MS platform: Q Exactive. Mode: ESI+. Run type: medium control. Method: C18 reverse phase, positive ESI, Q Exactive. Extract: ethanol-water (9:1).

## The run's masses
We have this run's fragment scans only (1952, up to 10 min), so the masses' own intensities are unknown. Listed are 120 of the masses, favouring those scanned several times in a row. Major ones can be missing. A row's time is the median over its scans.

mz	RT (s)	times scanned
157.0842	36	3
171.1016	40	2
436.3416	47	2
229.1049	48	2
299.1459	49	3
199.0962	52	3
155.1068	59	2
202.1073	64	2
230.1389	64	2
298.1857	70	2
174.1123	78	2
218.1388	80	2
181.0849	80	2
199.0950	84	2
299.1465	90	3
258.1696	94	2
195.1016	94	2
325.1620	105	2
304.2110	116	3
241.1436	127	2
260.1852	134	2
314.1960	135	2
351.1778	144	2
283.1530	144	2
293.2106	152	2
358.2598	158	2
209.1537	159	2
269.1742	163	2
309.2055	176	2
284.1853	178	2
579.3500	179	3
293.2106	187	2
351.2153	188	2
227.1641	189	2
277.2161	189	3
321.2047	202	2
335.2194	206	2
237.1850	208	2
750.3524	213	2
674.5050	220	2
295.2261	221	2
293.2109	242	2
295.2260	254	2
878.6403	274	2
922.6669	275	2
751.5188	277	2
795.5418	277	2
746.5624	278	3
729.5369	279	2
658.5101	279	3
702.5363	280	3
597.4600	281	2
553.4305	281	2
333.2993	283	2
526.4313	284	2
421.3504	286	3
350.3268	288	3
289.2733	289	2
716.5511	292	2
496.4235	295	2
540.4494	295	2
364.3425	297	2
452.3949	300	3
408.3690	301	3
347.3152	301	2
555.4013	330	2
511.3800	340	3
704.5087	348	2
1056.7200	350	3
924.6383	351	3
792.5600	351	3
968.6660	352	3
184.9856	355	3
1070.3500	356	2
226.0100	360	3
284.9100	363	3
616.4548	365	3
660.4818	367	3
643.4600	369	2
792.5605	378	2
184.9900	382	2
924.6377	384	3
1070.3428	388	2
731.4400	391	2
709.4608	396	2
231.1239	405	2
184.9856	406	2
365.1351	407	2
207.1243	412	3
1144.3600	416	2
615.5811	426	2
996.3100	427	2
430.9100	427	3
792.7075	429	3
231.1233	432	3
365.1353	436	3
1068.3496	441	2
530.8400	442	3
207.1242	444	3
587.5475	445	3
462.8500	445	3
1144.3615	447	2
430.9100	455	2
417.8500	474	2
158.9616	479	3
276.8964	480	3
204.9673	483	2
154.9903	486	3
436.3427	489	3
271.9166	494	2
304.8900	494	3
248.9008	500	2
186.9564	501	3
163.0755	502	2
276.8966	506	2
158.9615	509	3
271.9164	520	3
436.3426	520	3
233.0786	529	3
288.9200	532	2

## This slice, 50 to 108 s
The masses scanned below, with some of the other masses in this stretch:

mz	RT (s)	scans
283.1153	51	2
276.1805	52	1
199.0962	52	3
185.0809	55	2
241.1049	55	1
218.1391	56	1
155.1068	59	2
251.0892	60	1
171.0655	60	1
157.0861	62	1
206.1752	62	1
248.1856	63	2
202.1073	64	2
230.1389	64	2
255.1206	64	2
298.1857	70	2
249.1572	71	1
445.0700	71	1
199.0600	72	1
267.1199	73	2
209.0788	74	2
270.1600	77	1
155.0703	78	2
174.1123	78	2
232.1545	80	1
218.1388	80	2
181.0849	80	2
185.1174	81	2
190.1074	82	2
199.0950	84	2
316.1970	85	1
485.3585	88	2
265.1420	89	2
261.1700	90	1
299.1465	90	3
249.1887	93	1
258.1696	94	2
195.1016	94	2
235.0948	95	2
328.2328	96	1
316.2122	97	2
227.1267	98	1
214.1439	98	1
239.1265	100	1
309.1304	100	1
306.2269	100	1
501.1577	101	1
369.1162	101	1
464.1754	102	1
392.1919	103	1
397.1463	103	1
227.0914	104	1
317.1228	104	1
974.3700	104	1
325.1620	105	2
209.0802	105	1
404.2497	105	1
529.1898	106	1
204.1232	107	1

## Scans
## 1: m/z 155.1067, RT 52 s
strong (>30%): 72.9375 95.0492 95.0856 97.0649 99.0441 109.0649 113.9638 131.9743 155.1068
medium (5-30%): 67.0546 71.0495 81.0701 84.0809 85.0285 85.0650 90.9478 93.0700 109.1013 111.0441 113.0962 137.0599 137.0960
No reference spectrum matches. No confident formula. Neutral losses: CH2O2 to 109.1013, C2H6O to 109.0649, C4H8 to 99.0441, C2H4O2 to 95.0856. By mass alone: 109.1013 C8H13+, 95.0856 C7H11+, 93.0700 C7H9+, 85.0285 C4H5O2+, 84.0809 C5H10N+, 81.0701 C6H9+, 71.0495 C4H7O+, 67.0546 C5H7+.

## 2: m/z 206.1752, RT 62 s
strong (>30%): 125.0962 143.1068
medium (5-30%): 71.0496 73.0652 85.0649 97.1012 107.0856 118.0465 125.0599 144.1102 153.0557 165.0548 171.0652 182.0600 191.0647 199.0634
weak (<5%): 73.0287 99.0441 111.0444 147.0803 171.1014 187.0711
Likely formula C10H20O3 ([M+NH4]+, ion C10H24NO3+).
Peak assignments:
- 71.0496 C4H7O+
- 73.0652 C4H9O+ loss of C6H15NO2
- 85.0649 C5H9O+
- 97.1012 C7H13+
- 99.0441 C5H7O2+
- 107.0856 C8H11+
- 125.0962 C8H13O+
- 143.1068 C8H15O2+

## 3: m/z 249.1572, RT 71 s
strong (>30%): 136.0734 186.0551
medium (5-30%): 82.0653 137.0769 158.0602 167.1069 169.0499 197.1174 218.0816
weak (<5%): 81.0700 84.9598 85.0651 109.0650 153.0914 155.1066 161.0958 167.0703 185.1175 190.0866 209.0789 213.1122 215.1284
Ion formula C12H22N2NaO2+; adduct and structure open. This ion alone may not settle the call.
Peak assignments:
- 82.0653 C5H8N+ loss of C7H14NNaO2
- 85.0651 C5H9O+ loss of C7H13N2NaO
- 136.0734 C6H11NNaO+ loss of C6H11NO
- 161.0958 C11H13O+
- 167.1069 C10H15O2+ loss of C2H7N2Na

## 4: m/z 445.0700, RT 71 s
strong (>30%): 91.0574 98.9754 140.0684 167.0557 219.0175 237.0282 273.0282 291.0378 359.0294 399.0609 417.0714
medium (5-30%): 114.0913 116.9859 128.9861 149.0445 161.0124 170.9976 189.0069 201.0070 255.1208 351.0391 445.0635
Reads as metal adduct ion.

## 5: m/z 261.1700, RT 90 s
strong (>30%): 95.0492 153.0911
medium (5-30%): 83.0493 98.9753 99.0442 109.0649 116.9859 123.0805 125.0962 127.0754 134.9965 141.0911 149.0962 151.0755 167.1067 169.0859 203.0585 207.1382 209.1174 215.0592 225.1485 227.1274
Ion formula probably C13H25O5+.
Peak assignments:
- 83.0493 C5H7O+ loss of C8H18O4
- 95.0492 C6H7O+
- 99.0442 C5H7O2+ loss of C8H18O3
- 109.0649 C7H9O+
- 123.0805 C8H11O+
- 125.0962 C8H13O+ loss of C5H12O4
- 127.0754 C7H11O2+ loss of C6H14O3
- 141.0911 C8H13O2+ loss of C5H12O3
- 149.0962 C10H13O+
- 167.1067 C10H15O2+
- 207.1382 C13H19O2+ loss of 3 H2O
- 209.1174 C12H17O3+
- 225.1485 C13H21O3+ loss of 2 H2O
- 227.1274 C12H19O4+

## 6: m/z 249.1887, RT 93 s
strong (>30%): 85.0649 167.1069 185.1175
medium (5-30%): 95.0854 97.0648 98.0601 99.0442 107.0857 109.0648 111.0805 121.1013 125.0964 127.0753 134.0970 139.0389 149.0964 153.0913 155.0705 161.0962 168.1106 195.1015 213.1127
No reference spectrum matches. No confident formula.

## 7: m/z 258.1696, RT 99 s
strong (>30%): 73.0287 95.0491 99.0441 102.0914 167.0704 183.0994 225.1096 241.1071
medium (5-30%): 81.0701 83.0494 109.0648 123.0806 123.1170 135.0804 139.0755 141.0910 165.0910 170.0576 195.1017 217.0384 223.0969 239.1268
Ion formula C13H24NO4+; adduct and structure open. This scan alone may not settle the call.
Peak assignments:
- 73.0287 C3H5O2+ loss of C10H19NO2
- 81.0701 C6H9+ loss of C7H15NO4
- 83.0494 C5H7O+ loss of C8H17NO3
- 95.0491 C6H7O+ loss of C7H17NO3
- 99.0441 C5H7O2+ loss of C8H17NO2
- 109.0648 C7H9O+ loss of C6H15NO3
- 123.0806 C8H11O+ loss of C5H13NO3
- 123.1170 C9H15+ loss of C4H9NO4
- 135.0804 C9H11O+
- 139.0755 C8H11O2+ loss of C5H13NO2
- 141.0910 C8H13O2+ loss of C5H11NO2
- 165.0910 C10H13O2+
- 170.0576 C8H10O4+•
- 195.1017 C11H15O3+

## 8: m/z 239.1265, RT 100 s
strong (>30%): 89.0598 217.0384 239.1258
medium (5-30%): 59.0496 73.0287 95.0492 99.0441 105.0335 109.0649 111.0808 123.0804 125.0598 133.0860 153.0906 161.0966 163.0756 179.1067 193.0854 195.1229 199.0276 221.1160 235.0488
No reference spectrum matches. No confident formula. Neutral losses: H2O to 221.1160, C2H6O to 193.0854, C2H4O2 to 179.1067. By mass alone: 111.0808 C7H11O+, 89.0598 C4H9O2+, 73.0287 C3H5O2+, 59.0496 C3H7O+.

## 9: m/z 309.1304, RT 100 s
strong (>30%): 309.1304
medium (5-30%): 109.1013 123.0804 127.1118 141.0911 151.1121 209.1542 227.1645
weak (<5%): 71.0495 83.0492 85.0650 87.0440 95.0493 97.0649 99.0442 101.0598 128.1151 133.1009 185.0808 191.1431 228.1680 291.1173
Ion formula probably C14H22NaO6+. This scan alone may not settle the call.
Peak assignments:
- 71.0495 C4H7O+
- 83.0492 C5H7O+
- 85.0650 C5H9O+
- 87.0440 C4H7O2+
- 95.0493 C6H7O+
- 97.0649 C6H9O+
- 99.0442 C5H7O2+
- 101.0598 C5H9O2+
- 109.1013 C8H13+
- 123.0804 C8H11O+ loss of C6H11NaO5
- 127.1118 C8H15O+ loss of C6H7NaO5
- 133.1009 C10H13+ loss of C4H9NaO6
- 141.0911 C8H13O2+ loss of C6H9NaO4
- 151.1121 C10H15O+ loss of C4H7NaO5
- 185.0808 C9H13O4+ loss of C5H9NaO2
- 191.1431 C13H19O+ loss of CH3NaO5
- 309.1304 precursor

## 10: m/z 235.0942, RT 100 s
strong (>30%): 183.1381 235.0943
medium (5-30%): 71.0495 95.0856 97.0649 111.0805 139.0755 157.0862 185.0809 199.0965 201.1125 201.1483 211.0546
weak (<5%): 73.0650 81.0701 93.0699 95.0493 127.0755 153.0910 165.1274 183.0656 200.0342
Likely formula C11H16O4 ([M+Na]+, ion C11H16NaO4+). This scan alone may not settle the call.
Peak assignments:
- 71.0495 C4H7O+ loss of C7H9NaO3
- 73.0650 C4H9O+ loss of C7H7NaO3
- 81.0701 C6H9+ loss of C5H7NaO4
- 93.0699 C7H9+ loss of C4H7NaO4
- 95.0493 C6H7O+ loss of C5H9NaO3
- 95.0856 C7H11+ loss of C4H5NaO4
- 97.0649 C6H9O+ loss of C5H7NaO3
- 111.0805 C7H11O+ loss of C4H5NaO3
- 127.0755 C7H11O2+ loss of C4H5NaO2
- 139.0755 C8H11O2+ loss of C3H5NaO2
- 153.0910 C9H13O2+ loss of C2H3NaO2
- 157.0862 C8H13O3+ loss of C3H3NaO
- 183.0656 C9H11O4+ loss of C2H5Na
- 185.0809 C9H13O4+ loss of C2H3Na
- 199.0965 C10H15O4+ loss of CHNa
- 235.0943 precursor

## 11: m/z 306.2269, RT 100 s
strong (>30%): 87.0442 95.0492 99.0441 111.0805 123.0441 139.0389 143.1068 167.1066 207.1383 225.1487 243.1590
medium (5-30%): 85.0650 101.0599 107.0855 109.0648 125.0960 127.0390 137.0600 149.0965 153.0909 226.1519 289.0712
Likely formula C15H28O5 ([M+NH4]+, ion C15H32NO5+).
Peak assignments:
- 85.0650 C5H9O+
- 87.0442 C4H7O2+
- 95.0492 C6H7O+
- 99.0441 C5H7O2+
- 101.0599 C5H9O2+
- 107.0855 C8H11+
- 109.0648 C7H9O+
- 111.0805 C7H11O+
- 123.0441 C7H7O2+
- 125.0960 C8H13O+
- 127.0390 C6H7O3+
- 137.0600 C8H9O2+
- 139.0389 C7H7O3+
- 143.1068 C8H15O2+ loss of C7H17NO3
- 149.0965 C10H13O+
- 153.0909 C9H13O2+
- 167.1066 C10H15O2+
- 207.1383 C13H19O2+
- 225.1487 C13H21O3+
- 243.1590 C13H23O4+

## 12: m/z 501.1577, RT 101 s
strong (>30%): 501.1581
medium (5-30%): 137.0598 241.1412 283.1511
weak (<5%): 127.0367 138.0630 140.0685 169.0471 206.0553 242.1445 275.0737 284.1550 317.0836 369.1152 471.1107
[M+Na]+ of C20H30O13; a weak lead is Kelampayoside A, COc1cc(OC2OC(COC3OCC(O)(CO)C3O)C(O)C(O)C2O)cc(OC)c1OC or something close to it.
Possible structures for C20H30O13 [M+Na]+ (probability):
- Kelampayoside A, COc1cc(OC2OC(COC3OCC(O)(CO)C3O)C(O)C(O)C2O)cc(OC)c1OC, p=10%
- COc1cc(OC2OC(COC3OCC(O)C(O)C3O)C(O)C(O)C2O)cc(OC)c1OC, p=5%
- none of these, p=85%
Peak assignments:
- 137.0598 C8H9O2+
- 169.0471 C6H10NaO4+
- 241.1412 C11H22NaO4+
- 283.1511 C13H24NaO5+
- 317.0836 C11H18NaO9+ loss of C9H12O4
- 369.1152 C15H22NaO9+ loss of C5H8O4
- 501.1581 precursor

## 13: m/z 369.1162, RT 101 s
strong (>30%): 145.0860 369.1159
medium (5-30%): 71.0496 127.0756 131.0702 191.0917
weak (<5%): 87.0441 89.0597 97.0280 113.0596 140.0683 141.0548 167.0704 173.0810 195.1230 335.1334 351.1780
Likely formula C15H22O9 ([M+Na]+, ion C15H22NaO9+). This scan alone may not settle the call.
Peak assignments:
- 71.0496 C4H7O+
- 87.0441 C4H7O2+
- 113.0596 C6H9O2+
- 127.0756 C7H11O2+
- 131.0702 C6H11O3+
- 141.0548 C7H9O3+
- 145.0860 C7H13O3+
- 167.0704 C9H11O3+
- 191.0917 C8H15O5+ loss of C7H7NaO4
- 369.1159 precursor

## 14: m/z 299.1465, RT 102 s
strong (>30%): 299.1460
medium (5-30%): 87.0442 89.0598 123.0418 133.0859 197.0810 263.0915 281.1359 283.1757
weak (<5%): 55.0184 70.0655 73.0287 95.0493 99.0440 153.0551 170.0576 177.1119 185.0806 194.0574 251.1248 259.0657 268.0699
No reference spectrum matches. No confident formula. Neutral losses: H2O to 281.1359. By mass alone: 89.0598 C4H9O2+, 87.0442 C4H7O2+, 73.0287 C3H5O2+, 70.0655 C4H8N+, 55.0184 C3H3O+.

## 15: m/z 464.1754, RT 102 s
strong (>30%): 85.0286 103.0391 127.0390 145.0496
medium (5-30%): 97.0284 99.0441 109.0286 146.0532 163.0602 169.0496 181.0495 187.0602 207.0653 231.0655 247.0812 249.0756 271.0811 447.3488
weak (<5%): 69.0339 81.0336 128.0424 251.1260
[M+NH4]+ of C19H26O12; a weak lead is COc1cc(OC2OC(COC(=O)CC(C)(O)CC(=O)O)C(O)C(O)C2O)ccc1O or something close to it.
Possible structures for C19H26O12 [M+NH4]+ (probability):
- COc1cc(OC2OC(COC(=O)CC(C)(O)CC(=O)O)C(O)C(O)C2O)ccc1O, p=28%
- none of these, p=72%
Peak assignments:
- 81.0336 C5H5O+
- 85.0286 C4H5O2+
- 97.0284 C5H5O2+
- 99.0441 C5H7O2+
- 103.0391 C4H7O3+
- 109.0286 C6H5O2+
- 127.0390 C6H7O3+
- 145.0496 C6H9O4+
- 163.0602 C6H11O5+
- 169.0496 C8H9O4+
- 181.0495 C9H9O4+
- 187.0602 C8H11O5+
- 207.0653 C11H11O4+
- 231.0655 C13H11O4+
- 247.0812 C10H15O7+
- 249.0756 C13H13O5+
- 271.0811 C12H15O7+ loss of C7H15NO5

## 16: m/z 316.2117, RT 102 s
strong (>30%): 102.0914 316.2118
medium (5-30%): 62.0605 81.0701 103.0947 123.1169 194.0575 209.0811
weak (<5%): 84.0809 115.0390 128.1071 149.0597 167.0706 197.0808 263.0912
Likely formula C16H29NO5 ([M+H]+, ion C16H30NO5+).
Possible structures for C16H29NO5 [M+H]+ (probability):
- COC(=O)CCC(=O)OCCN1C(C)(C)CC(O)CC1(C)C, p=11%
- CC1(C)CC(OC(=O)CCCC(=O)O)CC(C)(C)N1CCO (in silico), p=3%
- COC(=O)CCC(=O)OC1CC(C)(C)N(CCO)C(C)(C)C1 (in silico), p=3%
- none of these, p=83%
Peak assignments:
- 62.0605 C2H8NO+
- 81.0701 C6H9+
- 102.0914 C5H12NO+
- 115.0390 C5H7O3+
- 123.1169 C9H15+ loss of C7H15NO5
- 316.2118 precursor

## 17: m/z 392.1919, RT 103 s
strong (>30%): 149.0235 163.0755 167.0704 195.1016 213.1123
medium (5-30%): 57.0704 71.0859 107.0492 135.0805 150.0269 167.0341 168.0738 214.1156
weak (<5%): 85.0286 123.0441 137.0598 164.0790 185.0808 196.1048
[M+NH4]+ of C17H26O9; a weak lead is Dihydrosyringin, COc1cc(CCCO)cc(OC)c1OC1OC(CO)C(O)C(O)C1O or something close to it. Likely class: Organooxygen compounds.
Peak assignments:
- 57.0704 C4H9+
- 71.0859 C5H11+
- 107.0492 C7H7O+
- 135.0805 C9H11O+
- 137.0598 C8H9O2+
- 149.0235 C8H5O3+
- 163.0755 C10H11O2+
- 167.0341 C8H7O4+
- 167.0704 C9H11O3+
- 195.1016 C11H15O3+ loss of C6H15NO6
- 213.1123 C11H17O4+ loss of C6H13NO5

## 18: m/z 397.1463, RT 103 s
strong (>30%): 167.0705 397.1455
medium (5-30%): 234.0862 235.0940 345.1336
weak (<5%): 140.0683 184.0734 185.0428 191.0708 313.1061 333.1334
Appears at about the same time as scan 17, and together they fit one molecule, C17H26O9, as [M+NH4]+ there and [M+Na]+ here. [M+Na]+ of C17H26O9; a weak lead is Dihydrosyringin, COc1cc(CCCO)cc(OC)c1OC1OC(CO)C(O)C(O)C1O or something close to it.
Possible structures for C17H26O9 [M+Na]+ (probability):
- Dihydrosyringin, COc1cc(CCCO)cc(OC)c1OC1OC(CO)C(O)C(O)C1O, p=41%
- none of these, p=59%
Peak assignments:
- 167.0705 C9H11O3+
- 235.0940 C11H16NaO4+ loss of C6H10O5
- 397.1455 precursor

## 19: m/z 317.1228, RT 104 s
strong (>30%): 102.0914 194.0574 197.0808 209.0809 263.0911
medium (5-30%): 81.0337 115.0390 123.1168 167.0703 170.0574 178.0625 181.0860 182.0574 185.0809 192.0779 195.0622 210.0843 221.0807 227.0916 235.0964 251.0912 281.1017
Likely formula C14H20O8 ([M+H]+, ion C14H21O8+).
Peak assignments:
- 81.0337 C5H5O+
- 115.0390 C5H7O3+
- 123.1168 C9H15+ loss of C5H6O8
- 167.0703 C9H11O3+ loss of C5H10O5
- 178.0625 C10H10O3+•
- 181.0860 C10H13O3+ loss of C4H8O5
- 182.0574 C9H10O4+•
- 185.0809 C9H13O4+ loss of C5H8O4
- 194.0574 C10H10O4+•
- 197.0808 C10H13O4+ loss of C4H8O4
- 209.0809 C11H13O4+ loss of C3H8O4
- 221.0807 C12H13O4+
- 227.0916 C11H15O5+ loss of C3H6O3
- 235.0964 C13H15O4+
- 251.0912 C13H15O5+
- 263.0911 C14H15O5+ loss of 3 H2O
- 281.1017 C14H17O6+ loss of 2 H2O

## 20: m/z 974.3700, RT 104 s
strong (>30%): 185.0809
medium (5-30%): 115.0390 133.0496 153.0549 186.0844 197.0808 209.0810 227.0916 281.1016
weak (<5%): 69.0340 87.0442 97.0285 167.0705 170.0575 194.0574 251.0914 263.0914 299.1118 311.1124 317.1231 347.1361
Ion formula probably C40H64NO26+.
Peak assignments:
- 97.0285 C5H5O2+
- 115.0390 C5H7O3+
- 133.0496 C5H9O4+
- 153.0549 C8H9O3+
- 185.0809 C9H13O4+
- 197.0808 C10H13O4+
- 209.0810 C11H13O4+
- 227.0916 C11H15O5+
- 263.0914 C14H15O5+
- 281.1016 C14H17O6+
- 299.1118 C14H19O7+
- 317.1231 C14H21O8+

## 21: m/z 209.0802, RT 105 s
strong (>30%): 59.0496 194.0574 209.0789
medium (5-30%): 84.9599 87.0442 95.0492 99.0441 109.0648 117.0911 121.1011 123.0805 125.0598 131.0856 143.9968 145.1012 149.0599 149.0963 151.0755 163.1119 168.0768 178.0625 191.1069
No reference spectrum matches. Candidate ion formulas, none certain: C11H13O4+ 0.47. Neutral losses: C2H4O2 to 149.0599, C3H2O3 to 123.0805. By mass alone: 131.0856 C10H11+, 121.1011 C9H13+, 87.0442 C4H7O2+, 59.0496 C3H7O+.

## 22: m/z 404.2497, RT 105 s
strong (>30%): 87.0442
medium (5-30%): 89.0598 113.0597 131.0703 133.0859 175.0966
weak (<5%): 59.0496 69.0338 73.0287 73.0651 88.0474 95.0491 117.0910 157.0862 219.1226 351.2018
Ion formula probably C16H38NO10+. This ion alone may not settle the call.
Peak assignments:
- 87.0442 C4H7O2+
- 89.0598 C4H9O2+
- 113.0597 C6H9O2+
- 131.0703 C6H11O3+
- 133.0859 C6H13O3+
- 175.0966 C8H15O4+
- 351.2018 C16H31O8+ loss of 2 H2O + NH3

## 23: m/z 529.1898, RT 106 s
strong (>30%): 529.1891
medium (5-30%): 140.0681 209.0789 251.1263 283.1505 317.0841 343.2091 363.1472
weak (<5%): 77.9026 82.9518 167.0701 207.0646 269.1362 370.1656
Ion formula probably C22H34NaO13+.
Peak assignments:
- 167.0701 C9H11O3+
- 207.0646 C11H11O4+
- 209.0789 C9H14NaO4+
- 251.1263 C12H20NaO4+
- 269.1362 C12H22NaO5+
- 283.1505 C13H24NaO5+
- 317.0841 C11H18NaO9+
- 529.1891 precursor

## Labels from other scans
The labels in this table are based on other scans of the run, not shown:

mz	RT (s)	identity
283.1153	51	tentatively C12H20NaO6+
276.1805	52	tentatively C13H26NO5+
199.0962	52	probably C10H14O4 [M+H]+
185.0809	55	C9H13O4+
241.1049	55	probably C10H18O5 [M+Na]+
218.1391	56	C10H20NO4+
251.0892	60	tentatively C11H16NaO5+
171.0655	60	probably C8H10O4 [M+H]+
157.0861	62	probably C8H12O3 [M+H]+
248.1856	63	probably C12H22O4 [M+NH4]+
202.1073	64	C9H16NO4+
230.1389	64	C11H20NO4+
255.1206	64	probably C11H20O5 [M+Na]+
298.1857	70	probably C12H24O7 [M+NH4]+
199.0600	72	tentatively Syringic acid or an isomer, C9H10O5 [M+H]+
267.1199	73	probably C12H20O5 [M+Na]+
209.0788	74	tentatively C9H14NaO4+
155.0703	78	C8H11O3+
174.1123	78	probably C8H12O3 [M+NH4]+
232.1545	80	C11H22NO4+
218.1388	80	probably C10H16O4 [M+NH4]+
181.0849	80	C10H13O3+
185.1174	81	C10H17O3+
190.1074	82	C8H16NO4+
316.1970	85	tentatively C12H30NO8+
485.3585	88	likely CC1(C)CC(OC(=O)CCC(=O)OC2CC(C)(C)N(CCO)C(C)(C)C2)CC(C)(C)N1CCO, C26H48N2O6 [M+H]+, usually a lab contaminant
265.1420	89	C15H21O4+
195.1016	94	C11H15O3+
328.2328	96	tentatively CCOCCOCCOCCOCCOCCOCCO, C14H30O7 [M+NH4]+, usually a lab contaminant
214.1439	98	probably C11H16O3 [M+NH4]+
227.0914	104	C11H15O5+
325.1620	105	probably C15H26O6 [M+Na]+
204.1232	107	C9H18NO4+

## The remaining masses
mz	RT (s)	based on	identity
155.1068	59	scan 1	unknown
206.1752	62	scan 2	probably C10H20O3 [M+NH4]+
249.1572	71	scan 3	probably C12H22N2NaO2+
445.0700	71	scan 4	probably a metal adduct ion
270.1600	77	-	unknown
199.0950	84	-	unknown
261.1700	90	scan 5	tentatively C13H25O5+
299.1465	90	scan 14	unknown
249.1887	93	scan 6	unknown
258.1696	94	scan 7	probably C13H24NO4+
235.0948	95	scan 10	probably C11H16O4 [M+Na]+
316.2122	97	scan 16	probably C16H29NO5 [M+H]+
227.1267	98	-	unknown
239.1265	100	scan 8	unknown
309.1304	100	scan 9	tentatively C14H22NaO6+
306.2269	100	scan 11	probably C15H28O5 [M+NH4]+
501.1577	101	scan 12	tentatively Kelampayoside A or an isomer, C20H30O13 [M+Na]+
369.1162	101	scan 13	probably C15H22O9 [M+Na]+
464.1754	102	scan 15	tentatively COc1cc(OC2OC(COC(=O)CC(C)(O)CC(=O)O)C(O)C(O)C2O)ccc1O or an isomer, C19H26O12 [M+NH4]+
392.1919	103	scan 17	tentatively Dihydrosyringin or an isomer, C17H26O9 [M+NH4]+
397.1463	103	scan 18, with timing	probably [M+Na]+ of the molecule that gives 392.1919 (tentatively Dihydrosyringin or an isomer)
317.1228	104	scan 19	probably C14H20O8 [M+H]+
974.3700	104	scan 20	tentatively C40H64NO26+
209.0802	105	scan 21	unknown
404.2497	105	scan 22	tentatively C16H38NO10+
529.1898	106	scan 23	tentatively C22H34NaO13+

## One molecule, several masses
- At 103 s, 2 masses probably come from one molecule, tentatively Dihydrosyringin or an isomer (C17H26O9): 392.1919 [M+NH4]+ and 397.1463 [M+Na]+.